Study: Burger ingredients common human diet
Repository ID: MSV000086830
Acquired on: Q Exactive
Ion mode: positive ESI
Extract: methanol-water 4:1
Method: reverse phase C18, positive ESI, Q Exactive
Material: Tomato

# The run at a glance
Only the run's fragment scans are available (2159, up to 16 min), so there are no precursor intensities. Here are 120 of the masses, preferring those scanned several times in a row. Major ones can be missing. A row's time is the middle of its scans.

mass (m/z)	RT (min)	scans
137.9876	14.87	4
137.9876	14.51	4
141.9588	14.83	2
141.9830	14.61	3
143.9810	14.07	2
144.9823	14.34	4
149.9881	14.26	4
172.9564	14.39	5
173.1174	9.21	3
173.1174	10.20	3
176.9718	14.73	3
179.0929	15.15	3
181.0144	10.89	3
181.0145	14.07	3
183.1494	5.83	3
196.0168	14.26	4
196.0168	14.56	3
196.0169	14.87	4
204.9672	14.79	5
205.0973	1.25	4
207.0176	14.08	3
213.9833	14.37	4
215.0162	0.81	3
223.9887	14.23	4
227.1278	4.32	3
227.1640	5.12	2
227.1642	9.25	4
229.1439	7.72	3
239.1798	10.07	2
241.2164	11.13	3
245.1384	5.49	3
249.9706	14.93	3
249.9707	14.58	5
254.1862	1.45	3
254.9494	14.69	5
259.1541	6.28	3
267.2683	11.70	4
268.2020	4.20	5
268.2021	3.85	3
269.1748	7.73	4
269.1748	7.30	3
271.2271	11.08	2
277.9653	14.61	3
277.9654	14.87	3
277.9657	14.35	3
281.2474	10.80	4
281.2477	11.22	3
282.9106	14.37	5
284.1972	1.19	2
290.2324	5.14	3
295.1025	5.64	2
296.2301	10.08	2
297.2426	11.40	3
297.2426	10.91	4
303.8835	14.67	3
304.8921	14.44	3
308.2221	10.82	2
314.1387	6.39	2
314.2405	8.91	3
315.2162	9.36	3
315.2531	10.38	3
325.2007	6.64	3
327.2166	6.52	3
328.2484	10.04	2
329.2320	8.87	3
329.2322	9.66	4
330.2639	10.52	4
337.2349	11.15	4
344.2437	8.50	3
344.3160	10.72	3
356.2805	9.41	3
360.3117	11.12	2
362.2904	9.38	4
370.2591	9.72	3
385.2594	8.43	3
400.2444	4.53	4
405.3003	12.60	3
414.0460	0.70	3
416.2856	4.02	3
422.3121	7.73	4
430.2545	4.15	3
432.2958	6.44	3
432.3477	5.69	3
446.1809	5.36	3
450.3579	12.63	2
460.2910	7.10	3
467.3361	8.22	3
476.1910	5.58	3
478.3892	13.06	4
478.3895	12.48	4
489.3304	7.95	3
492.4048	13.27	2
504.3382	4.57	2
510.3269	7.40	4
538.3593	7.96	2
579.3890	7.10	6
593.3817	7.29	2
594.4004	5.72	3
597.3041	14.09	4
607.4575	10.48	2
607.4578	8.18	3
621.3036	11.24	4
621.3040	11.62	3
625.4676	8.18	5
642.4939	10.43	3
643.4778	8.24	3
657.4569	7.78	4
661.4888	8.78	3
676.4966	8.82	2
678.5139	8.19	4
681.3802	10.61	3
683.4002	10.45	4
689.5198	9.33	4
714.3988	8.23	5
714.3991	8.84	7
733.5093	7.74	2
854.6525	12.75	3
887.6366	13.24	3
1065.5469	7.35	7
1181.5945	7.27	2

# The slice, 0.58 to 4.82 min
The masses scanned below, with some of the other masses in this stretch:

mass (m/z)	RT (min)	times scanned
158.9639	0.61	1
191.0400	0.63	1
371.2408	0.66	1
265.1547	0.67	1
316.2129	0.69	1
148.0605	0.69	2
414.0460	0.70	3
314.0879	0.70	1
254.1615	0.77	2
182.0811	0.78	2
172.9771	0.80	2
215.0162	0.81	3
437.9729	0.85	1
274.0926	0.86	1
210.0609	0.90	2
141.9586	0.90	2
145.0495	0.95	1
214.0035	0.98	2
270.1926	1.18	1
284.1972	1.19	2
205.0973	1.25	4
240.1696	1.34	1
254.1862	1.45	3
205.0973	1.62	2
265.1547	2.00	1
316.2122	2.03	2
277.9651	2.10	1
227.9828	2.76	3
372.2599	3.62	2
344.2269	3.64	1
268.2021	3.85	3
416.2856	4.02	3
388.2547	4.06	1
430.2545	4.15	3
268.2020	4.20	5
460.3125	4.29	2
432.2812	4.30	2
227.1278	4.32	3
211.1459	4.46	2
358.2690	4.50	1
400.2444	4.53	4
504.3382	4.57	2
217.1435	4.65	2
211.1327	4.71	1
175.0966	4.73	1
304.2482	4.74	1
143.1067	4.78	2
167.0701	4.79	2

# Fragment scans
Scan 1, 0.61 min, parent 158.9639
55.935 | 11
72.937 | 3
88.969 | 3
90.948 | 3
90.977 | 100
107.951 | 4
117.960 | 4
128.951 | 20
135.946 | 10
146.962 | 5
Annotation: Reads as salt cluster ion. Confidence 0.80.

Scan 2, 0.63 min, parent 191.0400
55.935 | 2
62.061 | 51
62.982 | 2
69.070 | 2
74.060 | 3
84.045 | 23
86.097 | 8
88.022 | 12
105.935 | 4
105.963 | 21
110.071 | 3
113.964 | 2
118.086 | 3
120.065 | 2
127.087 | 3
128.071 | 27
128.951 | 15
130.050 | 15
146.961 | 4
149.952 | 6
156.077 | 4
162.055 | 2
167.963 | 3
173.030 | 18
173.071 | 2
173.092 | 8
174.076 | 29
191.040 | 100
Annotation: Mass differences fit H2O to 173.030.

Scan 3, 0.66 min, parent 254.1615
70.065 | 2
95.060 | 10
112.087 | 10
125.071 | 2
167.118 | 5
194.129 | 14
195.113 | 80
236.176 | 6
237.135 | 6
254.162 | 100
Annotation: [M+H]+ of C11H19N5O2; a weak lead is Verpacamide A, NC(N)=NCCCC1NC(=O)C2CCCN2C1=O or something close to it. Confidence 0.59. Likely class: Carboxylic acids and derivatives.
Fragment ions: m/z 95.060 C5H7N2+; m/z 112.087 C5H10N3+; m/z 167.118 C9H15N2O+ (C2H5N3O lost); m/z 194.129 C10H16N3O+ (CH4N2O lost); m/z 195.113 C10H15N2O2+ (CH5N3 lost); m/z 237.135 C11H17N4O2+ (NH3 lost); m/z 254.162 C11H20N5O2+ (precursor)

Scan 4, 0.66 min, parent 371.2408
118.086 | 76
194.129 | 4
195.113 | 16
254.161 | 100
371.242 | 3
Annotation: Fragments with one fitting formula: 118.086 C5H12NO2+.

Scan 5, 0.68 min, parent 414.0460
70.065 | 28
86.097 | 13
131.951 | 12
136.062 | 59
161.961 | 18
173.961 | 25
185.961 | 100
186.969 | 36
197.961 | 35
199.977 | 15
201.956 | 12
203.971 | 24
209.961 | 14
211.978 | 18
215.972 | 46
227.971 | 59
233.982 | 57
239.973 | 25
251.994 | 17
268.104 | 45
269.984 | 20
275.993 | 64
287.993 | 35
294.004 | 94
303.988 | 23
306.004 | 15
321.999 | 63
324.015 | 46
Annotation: Reads as inorganic or metal-containing ion. Confidence 0.80.

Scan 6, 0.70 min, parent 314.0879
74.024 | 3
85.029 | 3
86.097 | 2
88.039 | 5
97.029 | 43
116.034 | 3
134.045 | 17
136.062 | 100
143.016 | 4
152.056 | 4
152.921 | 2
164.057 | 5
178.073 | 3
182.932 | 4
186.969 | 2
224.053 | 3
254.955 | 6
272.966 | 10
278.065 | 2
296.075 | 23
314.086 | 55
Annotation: Formula candidates: C14H12N5O4+, score 0.51. If right, neutral C14H11N5O4, [M+H]+. Assuming C14H12N5O4+: fragment formulas: 164.057 C6H6N5O+, 136.062 C5H6N5+, 97.029 C5H5O2+, 88.039 C3H6NO2+.

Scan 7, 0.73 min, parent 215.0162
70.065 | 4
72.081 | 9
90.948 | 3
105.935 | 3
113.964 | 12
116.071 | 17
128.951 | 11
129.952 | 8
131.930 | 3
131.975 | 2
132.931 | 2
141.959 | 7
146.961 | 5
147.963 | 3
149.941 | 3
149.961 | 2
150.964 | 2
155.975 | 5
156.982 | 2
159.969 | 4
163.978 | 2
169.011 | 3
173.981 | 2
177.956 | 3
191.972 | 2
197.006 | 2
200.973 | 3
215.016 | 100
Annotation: Reads as inorganic or metal-containing ion. Confidence 0.80.

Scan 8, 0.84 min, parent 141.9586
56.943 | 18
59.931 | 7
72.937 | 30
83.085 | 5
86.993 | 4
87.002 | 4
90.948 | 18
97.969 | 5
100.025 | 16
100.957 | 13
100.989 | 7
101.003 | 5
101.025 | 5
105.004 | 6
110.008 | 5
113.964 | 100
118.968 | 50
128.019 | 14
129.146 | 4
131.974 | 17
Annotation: Reads as inorganic or metal-containing ion. Confidence 0.80.

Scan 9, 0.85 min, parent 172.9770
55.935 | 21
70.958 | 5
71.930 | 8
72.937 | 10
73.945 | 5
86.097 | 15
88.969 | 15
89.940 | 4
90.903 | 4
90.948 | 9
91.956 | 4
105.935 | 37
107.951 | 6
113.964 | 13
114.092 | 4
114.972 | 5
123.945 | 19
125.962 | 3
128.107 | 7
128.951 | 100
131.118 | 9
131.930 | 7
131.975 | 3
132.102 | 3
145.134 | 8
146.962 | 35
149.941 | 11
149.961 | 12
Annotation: Reads as inorganic or metal-containing ion. Confidence 0.80.

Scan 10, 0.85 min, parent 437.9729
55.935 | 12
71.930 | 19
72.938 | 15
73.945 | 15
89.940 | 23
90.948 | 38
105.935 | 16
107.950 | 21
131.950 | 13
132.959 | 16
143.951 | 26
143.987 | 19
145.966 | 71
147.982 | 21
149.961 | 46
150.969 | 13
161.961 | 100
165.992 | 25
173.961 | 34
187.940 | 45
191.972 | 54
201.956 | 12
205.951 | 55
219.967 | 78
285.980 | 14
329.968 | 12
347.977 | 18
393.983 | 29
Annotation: Reads as inorganic or metal-containing ion. Confidence 0.80.

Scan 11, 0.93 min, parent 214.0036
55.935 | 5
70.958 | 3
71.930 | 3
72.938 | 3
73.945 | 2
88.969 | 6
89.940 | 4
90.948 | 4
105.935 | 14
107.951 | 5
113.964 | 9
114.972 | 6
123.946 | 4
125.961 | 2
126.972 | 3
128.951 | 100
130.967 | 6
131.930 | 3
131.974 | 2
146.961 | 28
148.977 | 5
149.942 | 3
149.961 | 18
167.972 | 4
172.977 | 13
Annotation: Reads as inorganic or metal-containing ion. Confidence 0.80.

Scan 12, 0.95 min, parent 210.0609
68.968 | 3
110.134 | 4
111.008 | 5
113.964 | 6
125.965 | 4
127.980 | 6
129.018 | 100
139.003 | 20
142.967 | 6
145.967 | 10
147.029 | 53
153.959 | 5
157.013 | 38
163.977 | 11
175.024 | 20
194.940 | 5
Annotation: [M+NH4]+ of Citric acid (C6H8O7); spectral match. O=C(O)CC(O)(CC(=O)O)C(=O)O. Compound class: Organic acids and derivatives > Carboxylic acids and derivatives.
Fragment ions: m/z 111.008 C5H3O3+; m/z 129.018 C5H5O4+; m/z 147.029 C5H7O5+ (CH5NO2 lost); m/z 157.013 C6H5O5+ (2 H2O + NH3 lost); m/z 175.024 C6H7O6+ (H2O + NH3 lost)

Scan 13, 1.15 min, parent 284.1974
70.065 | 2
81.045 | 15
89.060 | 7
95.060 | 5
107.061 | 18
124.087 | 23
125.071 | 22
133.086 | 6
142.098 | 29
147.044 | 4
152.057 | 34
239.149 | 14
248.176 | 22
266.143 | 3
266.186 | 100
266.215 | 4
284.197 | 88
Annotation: C14H26N3O3+; most likely C14H25N3O3 as [M+H]+. No structure assigned. This scan alone may not settle the call. Confidence 0.79.
Fragment ions: m/z 81.045 C4H5N2+; m/z 95.060 C5H7N2+; m/z 107.061 C6H7N2+; m/z 124.087 C6H10N3+; m/z 125.071 C6H9N2O+; m/z 142.098 C6H12N3O+; m/z 248.176 C14H22N3O+ (2 H2O lost); m/z 266.186 C14H24N3O2+ (H2O lost); m/z 284.197 C14H26N3O3+ (precursor)

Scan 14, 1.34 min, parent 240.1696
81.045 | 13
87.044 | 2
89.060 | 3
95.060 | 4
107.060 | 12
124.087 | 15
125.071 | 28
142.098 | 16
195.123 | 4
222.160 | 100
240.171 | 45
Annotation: [M+H]+ of C12H21N3O2, probably CCCCCC(=O)NC(CO)Cc1cnc[nH]1. Confidence 0.73. Likely class: Fatty Acyls.
Fragment ions: m/z 81.045 C4H5N2+ from *Cc1cnc[nH]1; m/z 95.060 C5H7N2+; m/z 107.060 C6H7N2+; m/z 124.087 C6H10N3+; m/z 125.071 C6H9N2O+ from *C(CO)Cc1cnc[nH]1; m/z 142.098 C6H12N3O+ from *NC(CO)Cc1cnc[nH]1; m/z 222.160 C12H20N3O+ (H2O lost); m/z 240.171 C12H22N3O2+ (precursor)
Chance of each structure for C12H21N3O2 [M+H]+: CCCCCC(=O)NC(CO)Cc1cnc[nH]1, p=0.73; not listed, p=0.27

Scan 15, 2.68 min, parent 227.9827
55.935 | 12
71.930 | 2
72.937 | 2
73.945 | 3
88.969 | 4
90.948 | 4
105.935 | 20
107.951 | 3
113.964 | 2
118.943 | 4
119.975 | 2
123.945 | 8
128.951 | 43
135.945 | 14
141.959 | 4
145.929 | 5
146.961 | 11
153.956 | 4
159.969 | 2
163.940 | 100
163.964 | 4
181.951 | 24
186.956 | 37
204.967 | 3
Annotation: Reads as inorganic or metal-containing ion. Confidence 0.80.

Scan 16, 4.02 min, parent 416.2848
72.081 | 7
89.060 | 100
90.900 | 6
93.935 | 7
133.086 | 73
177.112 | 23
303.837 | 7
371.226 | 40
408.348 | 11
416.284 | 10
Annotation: C18H42NO9+; most likely C18H38O9 as [M+NH4]+. No structure assigned. Confidence 0.82. Likely class: Organooxygen compounds.
Fragment ions: m/z 89.060 C4H9O2+; m/z 177.112 C8H17O4+; m/z 416.284 C18H42NO9+ (precursor)
Chance of each structure for C18H38O9 [M+NH4]+: 3,6,9,12,15,18,21,24-octaoxahexacosan-1-ol, CCOCCOCCOCCOCCOCCOCCOCCOCCO, p=0.41; not listed, p=0.59

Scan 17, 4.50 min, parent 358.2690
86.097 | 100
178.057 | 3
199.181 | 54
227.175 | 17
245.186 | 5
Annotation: C18H36N3O4+; most likely C18H35N3O4 as [M+H]+. No structure assigned. Confidence 0.99.
Fragment ions: m/z 86.097 C5H12N+; m/z 199.181 C11H23N2O+; m/z 227.175 C12H23N2O2+; m/z 245.186 C12H25N2O3+
Chance of each structure for C18H35N3O4 [M+H]+: Leu-leu-leu, CC(C)CC(N)C(=O)NC(CC(C)C)C(=O)NC(CC(C)C)C(=O)O, p=0.15; Ile-Ile-Ile, CCC(C)C(N)C(=O)NC(C(=O)NC(C(=O)O)C(C)CC)C(C)CC, p=0.04; not listed, p=0.81

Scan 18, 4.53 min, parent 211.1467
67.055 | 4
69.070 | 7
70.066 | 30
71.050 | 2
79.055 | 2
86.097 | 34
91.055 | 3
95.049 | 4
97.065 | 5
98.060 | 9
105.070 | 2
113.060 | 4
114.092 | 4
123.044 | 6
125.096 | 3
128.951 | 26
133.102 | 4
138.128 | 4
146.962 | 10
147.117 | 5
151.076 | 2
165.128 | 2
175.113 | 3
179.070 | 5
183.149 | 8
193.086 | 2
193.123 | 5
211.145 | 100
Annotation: Fragments with one fitting formula: 147.117 C11H15+, 113.060 C6H9O2+, 105.070 C8H9+, 91.055 C7H7+, 79.055 C6H7+, 71.050 C4H7O+, 69.070 C5H9+, 67.055 C5H7+.

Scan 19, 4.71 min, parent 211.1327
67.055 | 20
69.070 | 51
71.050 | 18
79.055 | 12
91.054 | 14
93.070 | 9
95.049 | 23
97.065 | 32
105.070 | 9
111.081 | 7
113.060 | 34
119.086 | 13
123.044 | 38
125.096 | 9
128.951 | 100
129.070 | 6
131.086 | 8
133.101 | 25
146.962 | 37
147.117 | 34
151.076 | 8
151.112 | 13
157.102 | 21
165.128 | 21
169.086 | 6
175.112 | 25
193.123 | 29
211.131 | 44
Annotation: The ion is C12H19O3+. Confidence 0.98.
Fragment ions: m/z 67.055 C5H7+; m/z 69.070 C5H9+; m/z 71.050 C4H7O+; m/z 79.055 C6H7+; m/z 91.054 C7H7+; m/z 93.070 C7H9+; m/z 95.049 C6H7O+; m/z 97.065 C6H9O+; m/z 105.070 C8H9+; m/z 111.081 C7H11O+; m/z 113.060 C6H9O2+ (C6H10O lost); m/z 119.086 C9H11+ (C3H8O3 lost); m/z 123.044 C7H7O2+ (C5H12O lost); m/z 125.096 C8H13O+ (C4H6O2 lost); m/z 129.070 C10H9+; m/z 131.086 C10H11+; m/z 147.117 C11H15+ (CH2O2 + H2O lost); m/z 151.076 C9H11O2+ (C3H8O lost); m/z 151.112 C10H15O+ (C2H4O2 lost); m/z 157.102 C12H13+ (3 H2O lost); m/z 165.128 C11H17O+ (CH2O2 lost); m/z 169.086 C9H13O3+ (C3H6 lost); m/z 175.112 C12H15O+ (2 H2O lost); m/z 193.123 C12H17O2+ (H2O lost); m/z 211.131 C12H19O3+ (precursor)

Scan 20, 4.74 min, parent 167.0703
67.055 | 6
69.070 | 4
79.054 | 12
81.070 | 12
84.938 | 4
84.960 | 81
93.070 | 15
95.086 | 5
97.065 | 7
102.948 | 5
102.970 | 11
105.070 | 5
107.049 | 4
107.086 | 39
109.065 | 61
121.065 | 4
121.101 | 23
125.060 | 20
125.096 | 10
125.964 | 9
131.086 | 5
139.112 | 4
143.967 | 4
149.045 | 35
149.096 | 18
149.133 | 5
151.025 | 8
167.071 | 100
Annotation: C9H11O3+; most likely C9H10O3 as [M+H]+. No structure assigned.

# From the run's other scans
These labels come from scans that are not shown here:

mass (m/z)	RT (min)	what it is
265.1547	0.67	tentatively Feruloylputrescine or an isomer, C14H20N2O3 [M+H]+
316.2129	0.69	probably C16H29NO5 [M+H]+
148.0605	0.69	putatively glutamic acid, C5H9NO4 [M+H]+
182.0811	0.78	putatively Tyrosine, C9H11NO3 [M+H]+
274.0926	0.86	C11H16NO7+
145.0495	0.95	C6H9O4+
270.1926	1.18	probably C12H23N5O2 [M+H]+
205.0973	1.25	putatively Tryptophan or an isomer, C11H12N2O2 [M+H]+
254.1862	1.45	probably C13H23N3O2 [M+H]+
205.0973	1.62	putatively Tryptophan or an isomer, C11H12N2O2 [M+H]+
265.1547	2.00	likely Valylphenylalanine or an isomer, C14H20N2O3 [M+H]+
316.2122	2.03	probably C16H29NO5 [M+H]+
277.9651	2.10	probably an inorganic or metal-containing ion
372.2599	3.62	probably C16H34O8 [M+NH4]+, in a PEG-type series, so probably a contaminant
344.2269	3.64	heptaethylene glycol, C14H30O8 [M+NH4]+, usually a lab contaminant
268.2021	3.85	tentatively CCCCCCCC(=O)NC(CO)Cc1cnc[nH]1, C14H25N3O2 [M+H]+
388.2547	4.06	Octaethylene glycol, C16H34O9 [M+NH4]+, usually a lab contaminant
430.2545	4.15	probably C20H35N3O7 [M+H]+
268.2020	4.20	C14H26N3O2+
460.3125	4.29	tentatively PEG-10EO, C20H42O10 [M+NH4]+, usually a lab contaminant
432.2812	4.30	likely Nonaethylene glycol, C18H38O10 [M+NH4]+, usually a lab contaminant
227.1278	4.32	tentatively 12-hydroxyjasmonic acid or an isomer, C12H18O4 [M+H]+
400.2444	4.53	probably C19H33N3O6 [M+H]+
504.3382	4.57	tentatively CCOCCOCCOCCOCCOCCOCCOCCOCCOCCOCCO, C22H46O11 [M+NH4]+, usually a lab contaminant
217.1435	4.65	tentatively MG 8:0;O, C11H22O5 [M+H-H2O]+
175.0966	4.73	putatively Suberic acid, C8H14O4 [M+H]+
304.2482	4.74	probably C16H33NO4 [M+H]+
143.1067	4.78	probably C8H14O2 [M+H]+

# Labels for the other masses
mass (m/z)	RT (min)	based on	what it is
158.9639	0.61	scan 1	probably a salt cluster ion
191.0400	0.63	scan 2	unlabelled
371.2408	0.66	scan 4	unlabelled
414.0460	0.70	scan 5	probably an inorganic or metal-containing ion
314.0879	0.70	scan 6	unlabelled
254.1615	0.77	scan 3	tentatively Verpacamide A or an isomer, C11H19N5O2 [M+H]+
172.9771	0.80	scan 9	probably an inorganic or metal-containing ion
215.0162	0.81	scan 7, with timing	probably [M+Na]+ of the molecule that gives 210.0609 (putatively Citric acid)
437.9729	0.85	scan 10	probably an inorganic or metal-containing ion
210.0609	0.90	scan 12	putatively Citric acid, C6H8O7 [M+NH4]+
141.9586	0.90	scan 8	probably an inorganic or metal-containing ion
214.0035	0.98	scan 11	probably an inorganic or metal-containing ion
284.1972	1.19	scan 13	probably C14H25N3O3 [M+H]+
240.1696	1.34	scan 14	likely CCCCCC(=O)NC(CO)Cc1cnc[nH]1, C12H21N3O2 [M+H]+
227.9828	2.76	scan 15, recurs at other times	probably an inorganic or metal-containing ion (perhaps background, or a peak's tail)
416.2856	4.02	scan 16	probably C18H38O9 [M+NH4]+, in a PEG-type series, so probably a contaminant
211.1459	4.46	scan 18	unlabelled
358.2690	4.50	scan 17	probably C18H35N3O4 [M+H]+
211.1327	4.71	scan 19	C12H19O3+
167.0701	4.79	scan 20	probably C9H10O3 [M+H]+

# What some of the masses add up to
- At 0.90 min, 2 masses probably come from one molecule, putatively Citric acid (C6H8O7): 210.0609 [M+NH4]+ and 215.0162 [M+Na]+.